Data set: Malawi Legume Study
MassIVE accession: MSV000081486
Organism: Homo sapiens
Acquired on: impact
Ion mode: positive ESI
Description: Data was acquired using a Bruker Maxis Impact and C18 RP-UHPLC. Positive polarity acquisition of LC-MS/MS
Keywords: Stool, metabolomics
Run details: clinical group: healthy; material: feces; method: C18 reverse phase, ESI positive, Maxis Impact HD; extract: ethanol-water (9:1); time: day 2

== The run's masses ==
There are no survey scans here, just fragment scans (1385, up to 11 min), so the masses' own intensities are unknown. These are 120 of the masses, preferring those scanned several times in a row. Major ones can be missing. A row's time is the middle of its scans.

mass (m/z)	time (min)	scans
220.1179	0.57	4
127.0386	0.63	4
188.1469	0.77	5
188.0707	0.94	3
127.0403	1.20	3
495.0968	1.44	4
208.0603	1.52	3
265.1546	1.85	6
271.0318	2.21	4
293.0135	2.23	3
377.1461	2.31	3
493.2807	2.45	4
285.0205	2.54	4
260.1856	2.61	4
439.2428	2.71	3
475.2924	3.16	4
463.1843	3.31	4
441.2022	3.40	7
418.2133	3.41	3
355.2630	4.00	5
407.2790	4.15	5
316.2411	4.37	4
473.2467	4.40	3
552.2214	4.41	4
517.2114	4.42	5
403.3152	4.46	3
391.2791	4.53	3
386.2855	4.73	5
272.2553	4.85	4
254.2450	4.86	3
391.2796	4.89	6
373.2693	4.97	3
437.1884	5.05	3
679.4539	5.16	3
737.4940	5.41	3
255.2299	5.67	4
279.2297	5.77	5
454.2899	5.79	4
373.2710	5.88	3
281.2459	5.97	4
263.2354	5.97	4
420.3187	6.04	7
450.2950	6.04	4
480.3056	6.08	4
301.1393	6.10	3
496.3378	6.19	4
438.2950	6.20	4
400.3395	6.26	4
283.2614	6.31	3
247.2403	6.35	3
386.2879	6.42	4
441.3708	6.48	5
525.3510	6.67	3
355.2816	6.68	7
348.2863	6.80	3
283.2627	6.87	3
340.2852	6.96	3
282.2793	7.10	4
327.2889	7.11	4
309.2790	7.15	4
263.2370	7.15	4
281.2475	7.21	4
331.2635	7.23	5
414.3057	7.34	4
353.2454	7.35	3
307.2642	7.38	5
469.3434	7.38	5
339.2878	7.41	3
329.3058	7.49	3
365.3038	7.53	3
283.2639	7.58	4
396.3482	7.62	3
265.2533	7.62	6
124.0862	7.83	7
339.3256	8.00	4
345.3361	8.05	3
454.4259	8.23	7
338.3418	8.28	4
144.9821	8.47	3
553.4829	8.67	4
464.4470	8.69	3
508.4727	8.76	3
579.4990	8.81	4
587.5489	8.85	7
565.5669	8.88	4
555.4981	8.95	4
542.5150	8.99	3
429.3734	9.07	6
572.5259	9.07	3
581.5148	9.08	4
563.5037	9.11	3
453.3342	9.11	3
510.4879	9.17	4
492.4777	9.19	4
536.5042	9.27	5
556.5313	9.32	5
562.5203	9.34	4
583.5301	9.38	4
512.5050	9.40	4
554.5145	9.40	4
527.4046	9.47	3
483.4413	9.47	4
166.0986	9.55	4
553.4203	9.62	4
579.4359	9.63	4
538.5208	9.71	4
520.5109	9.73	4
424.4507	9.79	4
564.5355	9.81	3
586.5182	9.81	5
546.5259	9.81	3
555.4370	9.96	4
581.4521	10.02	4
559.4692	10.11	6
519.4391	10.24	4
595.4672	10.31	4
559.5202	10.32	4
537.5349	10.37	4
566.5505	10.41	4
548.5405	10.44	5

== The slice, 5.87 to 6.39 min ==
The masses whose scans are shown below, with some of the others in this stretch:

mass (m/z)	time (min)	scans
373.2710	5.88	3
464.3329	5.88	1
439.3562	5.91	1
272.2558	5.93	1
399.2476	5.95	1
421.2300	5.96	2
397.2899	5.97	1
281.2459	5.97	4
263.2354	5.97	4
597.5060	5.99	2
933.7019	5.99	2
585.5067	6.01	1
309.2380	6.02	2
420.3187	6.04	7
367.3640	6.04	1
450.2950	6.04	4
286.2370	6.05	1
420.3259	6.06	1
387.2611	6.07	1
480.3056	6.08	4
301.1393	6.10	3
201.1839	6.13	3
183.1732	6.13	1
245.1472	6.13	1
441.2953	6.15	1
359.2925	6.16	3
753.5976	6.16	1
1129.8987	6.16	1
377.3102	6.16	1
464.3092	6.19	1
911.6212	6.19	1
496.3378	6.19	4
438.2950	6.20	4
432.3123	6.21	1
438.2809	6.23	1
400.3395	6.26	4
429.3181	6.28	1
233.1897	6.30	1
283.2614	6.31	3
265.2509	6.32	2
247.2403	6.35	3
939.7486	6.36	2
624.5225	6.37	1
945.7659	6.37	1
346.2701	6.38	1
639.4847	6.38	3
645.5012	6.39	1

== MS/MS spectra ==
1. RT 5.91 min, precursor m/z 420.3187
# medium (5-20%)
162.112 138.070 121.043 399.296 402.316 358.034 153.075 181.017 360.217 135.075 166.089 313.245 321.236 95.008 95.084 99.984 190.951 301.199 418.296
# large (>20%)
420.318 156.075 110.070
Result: The ion is C24H42N3O3+. A better scan would help confirm this.

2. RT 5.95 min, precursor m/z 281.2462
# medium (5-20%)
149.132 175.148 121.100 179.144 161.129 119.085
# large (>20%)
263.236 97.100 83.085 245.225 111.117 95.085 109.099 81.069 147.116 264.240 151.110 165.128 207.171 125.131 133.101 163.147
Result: Ion C18H33O2+, likely [M+H]+ of C18H32O2; structure open. (p = 0.83) Likely class: Fatty Acyls.

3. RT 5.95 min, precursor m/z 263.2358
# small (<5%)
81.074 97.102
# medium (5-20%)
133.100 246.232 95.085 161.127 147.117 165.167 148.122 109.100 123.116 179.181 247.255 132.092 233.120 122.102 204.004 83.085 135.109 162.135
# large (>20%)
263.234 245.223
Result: Appears at about the same time as scan 2, and together they fit one molecule, C18H32O2, as [M+H]+ there and [M+H-H2O]+ here. The ion is then C18H31O+.

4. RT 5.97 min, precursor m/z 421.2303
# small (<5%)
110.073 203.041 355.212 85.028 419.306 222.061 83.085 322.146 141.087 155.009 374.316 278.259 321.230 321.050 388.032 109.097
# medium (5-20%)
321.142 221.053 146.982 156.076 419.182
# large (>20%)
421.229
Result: [M+Na]+ of C18H39O7P; best candidate, uncertain: Tri(butoxyethyl)phosphate, CCCCOCCOP(=O)(OCCOCCCC)OCCOCCCC. (p = 0.56).
Structure candidates for C18H39O7P [M+Na]+, most likely first:
Tri(butoxyethyl)phosphate, CCCCOCCOP(=O)(OCCOCCCC)OCCOCCCC (61%)
none of these (39%)

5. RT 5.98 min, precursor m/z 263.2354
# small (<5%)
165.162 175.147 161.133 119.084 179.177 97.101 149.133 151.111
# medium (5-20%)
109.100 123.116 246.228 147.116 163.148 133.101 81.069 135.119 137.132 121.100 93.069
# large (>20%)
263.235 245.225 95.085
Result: Elutes with scan 2, and together they fit one molecule, C18H32O2, as [M+H]+ there and [M+H-H2O]+ here. The ion is then C18H31O+.

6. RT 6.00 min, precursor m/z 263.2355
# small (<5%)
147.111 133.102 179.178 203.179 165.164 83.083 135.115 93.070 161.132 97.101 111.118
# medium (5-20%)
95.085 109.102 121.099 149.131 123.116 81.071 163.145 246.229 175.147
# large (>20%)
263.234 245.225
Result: Appears at about the same time as scan 2, and the two masses fit one molecule, C18H32O2, as [M+H]+ there and [M+H-H2O]+ here. That would make the ion C18H31O+.

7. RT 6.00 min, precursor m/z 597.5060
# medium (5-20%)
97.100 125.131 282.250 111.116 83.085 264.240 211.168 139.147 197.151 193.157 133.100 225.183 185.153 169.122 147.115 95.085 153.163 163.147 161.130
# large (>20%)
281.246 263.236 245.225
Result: The ion is C36H69O6+. (p = 0.99) Likely class: Fatty Acyls.

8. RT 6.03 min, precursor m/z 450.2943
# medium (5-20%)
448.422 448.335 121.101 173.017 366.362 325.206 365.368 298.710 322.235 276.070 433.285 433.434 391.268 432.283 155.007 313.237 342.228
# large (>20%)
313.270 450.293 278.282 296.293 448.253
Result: Tentative composition C22H45NO6P+. A better scan would help confirm this.

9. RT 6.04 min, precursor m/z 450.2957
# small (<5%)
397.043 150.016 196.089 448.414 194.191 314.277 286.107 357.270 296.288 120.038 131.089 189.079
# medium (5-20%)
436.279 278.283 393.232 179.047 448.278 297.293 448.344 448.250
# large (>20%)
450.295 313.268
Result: Tentative composition C22H45NO6P+. A better scan would help confirm this.

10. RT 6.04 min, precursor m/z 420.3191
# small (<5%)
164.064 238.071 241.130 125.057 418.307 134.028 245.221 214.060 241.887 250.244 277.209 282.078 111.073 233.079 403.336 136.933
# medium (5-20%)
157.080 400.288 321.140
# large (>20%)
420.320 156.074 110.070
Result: The ion is C24H42N3O3+. A better scan would help confirm this.

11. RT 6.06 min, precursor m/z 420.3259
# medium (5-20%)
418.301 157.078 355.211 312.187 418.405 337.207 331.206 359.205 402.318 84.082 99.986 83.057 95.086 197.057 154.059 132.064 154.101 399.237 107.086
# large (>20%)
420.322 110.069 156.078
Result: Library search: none. No formula scored well. Small ions: 132.064 C5H10NO3+, 107.086 C8H11+, 95.086 C7H11+.

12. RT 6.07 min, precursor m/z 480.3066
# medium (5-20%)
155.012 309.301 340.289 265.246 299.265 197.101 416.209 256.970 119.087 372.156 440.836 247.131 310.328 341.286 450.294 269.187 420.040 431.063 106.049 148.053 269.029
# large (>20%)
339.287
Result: [M+H]+ of LPE 18:1, C23H46NO7P (rule-based lipid annotation).

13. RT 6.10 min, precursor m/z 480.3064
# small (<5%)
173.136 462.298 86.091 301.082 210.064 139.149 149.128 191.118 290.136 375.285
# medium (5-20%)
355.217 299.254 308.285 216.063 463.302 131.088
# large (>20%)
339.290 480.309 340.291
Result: Assigned product ions: 462.298 C23H45NO6P+, 339.290 C21H39O3+, 216.063 C5H15NO6P+. Fragments are those of a lysophosphatidylethanolamine. Mass fits LPE 18:1, C23H46NO7P, as [M+H]+.

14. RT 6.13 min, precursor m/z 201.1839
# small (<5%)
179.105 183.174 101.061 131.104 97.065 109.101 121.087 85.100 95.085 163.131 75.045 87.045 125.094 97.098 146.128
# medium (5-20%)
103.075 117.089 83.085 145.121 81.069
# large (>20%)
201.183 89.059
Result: The ion is C12H25O2+. (p = 1.00) Likely class: Fatty Acyls.

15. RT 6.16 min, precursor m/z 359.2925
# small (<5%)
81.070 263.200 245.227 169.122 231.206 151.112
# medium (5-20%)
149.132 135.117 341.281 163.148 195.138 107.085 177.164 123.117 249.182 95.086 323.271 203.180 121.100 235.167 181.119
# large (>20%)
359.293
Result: The ion is C24H39O2+. (p = 1.00) Likely class: Steroids and steroid derivatives.

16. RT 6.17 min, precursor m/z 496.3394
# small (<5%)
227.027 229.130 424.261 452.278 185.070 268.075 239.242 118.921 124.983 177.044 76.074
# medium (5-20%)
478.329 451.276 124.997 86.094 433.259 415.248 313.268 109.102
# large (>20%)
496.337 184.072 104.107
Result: [M+H]+ of LPC 16:0, C24H50NO7P (rule-based lipid annotation). Branching and the place of the chain on the backbone are not determined.

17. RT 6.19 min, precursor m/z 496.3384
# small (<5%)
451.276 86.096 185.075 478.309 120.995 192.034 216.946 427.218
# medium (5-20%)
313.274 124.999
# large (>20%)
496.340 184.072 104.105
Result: LPC 16:0, C24H50NO7P, [M+H]+; lysophosphatidylcholine by its class-specific fragments. Branching and the place of the chain on the backbone are not determined.

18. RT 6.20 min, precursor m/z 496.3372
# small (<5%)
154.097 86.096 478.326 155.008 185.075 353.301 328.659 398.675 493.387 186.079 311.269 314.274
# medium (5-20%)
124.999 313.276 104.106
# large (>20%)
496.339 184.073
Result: Level 3: LPC 16:0 | C24H50NO7P | [M+H]+.

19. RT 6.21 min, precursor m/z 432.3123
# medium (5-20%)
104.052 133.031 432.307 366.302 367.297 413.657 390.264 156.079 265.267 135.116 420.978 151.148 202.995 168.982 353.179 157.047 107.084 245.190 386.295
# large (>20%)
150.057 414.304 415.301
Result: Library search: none. Candidate ion formulas, none certain: C23H46NO4S+ 0.47. Small ions: 151.148 C11H19+.

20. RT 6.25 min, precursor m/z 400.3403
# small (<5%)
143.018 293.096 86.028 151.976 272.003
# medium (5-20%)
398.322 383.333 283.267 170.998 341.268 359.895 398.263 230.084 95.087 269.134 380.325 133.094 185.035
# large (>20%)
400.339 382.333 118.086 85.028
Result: Assigned ions: 382.333 C23H44NO3+, 118.086 C5H12NO2+. The ion is C23H46NO4+. (p = 0.95)

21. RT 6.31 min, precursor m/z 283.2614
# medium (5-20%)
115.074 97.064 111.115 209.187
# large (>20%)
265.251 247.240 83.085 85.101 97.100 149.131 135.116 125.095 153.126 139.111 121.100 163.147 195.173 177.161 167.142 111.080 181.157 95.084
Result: The ion is C18H35O2+. (p = 1.00)

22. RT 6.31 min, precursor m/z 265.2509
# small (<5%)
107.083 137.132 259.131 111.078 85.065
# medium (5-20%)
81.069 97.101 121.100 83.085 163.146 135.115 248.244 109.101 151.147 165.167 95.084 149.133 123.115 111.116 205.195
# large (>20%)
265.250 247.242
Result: The ion is C18H33O+. (p = 1.00) Likely class: Fatty Acyls.

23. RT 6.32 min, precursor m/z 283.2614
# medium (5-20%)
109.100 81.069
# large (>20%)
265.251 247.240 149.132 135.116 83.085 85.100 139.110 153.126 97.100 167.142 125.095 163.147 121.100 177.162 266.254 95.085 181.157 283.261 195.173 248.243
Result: The ion is C18H35O2+. (p = 1.00)

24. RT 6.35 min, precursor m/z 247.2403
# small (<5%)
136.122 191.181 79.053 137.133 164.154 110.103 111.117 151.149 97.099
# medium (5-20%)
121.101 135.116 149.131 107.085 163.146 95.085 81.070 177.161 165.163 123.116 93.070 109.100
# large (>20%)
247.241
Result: The ion is C18H31+. (p = 1.00)

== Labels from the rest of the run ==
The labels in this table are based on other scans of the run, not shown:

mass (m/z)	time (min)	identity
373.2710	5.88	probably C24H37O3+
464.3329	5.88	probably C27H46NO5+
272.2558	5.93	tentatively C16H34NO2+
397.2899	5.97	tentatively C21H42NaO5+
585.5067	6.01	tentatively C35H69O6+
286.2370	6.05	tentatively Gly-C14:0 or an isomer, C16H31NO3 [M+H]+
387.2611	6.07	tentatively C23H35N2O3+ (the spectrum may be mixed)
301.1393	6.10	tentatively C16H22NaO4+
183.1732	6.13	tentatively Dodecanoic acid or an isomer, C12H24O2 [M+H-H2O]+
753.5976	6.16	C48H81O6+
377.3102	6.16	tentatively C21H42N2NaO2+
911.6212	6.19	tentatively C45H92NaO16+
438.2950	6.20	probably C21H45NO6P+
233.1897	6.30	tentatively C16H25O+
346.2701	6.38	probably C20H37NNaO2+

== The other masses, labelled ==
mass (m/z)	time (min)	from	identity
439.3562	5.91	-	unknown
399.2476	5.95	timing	probably [M+H]+ of the molecule that gives 421.2300 (tentatively Tri(butoxyethyl)phosphate), usually a lab contaminant
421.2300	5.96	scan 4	tentatively Tri(butoxyethyl)phosphate, C18H39O7P [M+Na]+, usually a lab contaminant
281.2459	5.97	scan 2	probably C18H32O2 [M+H]+
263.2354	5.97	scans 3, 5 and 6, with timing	probably [M+H-H2O]+ of the molecule that gives 281.2459 (C18H32O2)
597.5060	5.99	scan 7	C36H69O6+
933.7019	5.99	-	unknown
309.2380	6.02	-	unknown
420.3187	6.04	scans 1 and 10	probably C24H42N3O3+
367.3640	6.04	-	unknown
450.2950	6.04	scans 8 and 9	tentatively C22H45NO6P+
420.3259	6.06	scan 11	unknown
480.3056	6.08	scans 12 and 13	LPE 18:1, C23H46NO7P [M+H]+
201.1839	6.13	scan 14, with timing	probably [M+H]+ of the molecule that gives 183.1732 (tentatively Dodecanoic acid or an isomer)
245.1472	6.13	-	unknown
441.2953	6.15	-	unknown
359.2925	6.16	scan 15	C24H39O2+
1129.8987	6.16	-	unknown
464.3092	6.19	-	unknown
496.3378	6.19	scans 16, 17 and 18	LPC 16:0, C24H50NO7P [M+H]+
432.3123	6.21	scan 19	unknown
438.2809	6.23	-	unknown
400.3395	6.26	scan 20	C23H46NO4+
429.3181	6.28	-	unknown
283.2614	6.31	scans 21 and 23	C18H35O2+
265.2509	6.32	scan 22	C18H33O+
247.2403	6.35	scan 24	C18H31+
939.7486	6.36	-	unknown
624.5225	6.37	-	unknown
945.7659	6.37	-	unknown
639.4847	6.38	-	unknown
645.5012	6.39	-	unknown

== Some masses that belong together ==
- At 5.96 min, 2 masses probably come from one molecule, tentatively Tri(butoxyethyl)phosphate (C18H39O7P), usually a lab contaminant: 421.2300 [M+Na]+ and 399.2476 [M+H]+.
- At 5.97 min, 2 masses probably come from one molecule, C18H32O2: 281.2459 [M+H]+ and 263.2354 [M+H-H2O]+.
- At 6.13 min, 2 masses probably come from one molecule, tentatively Dodecanoic acid or an isomer (C12H24O2): 183.1732 [M+H-H2O]+ and 201.1839 [M+H]+.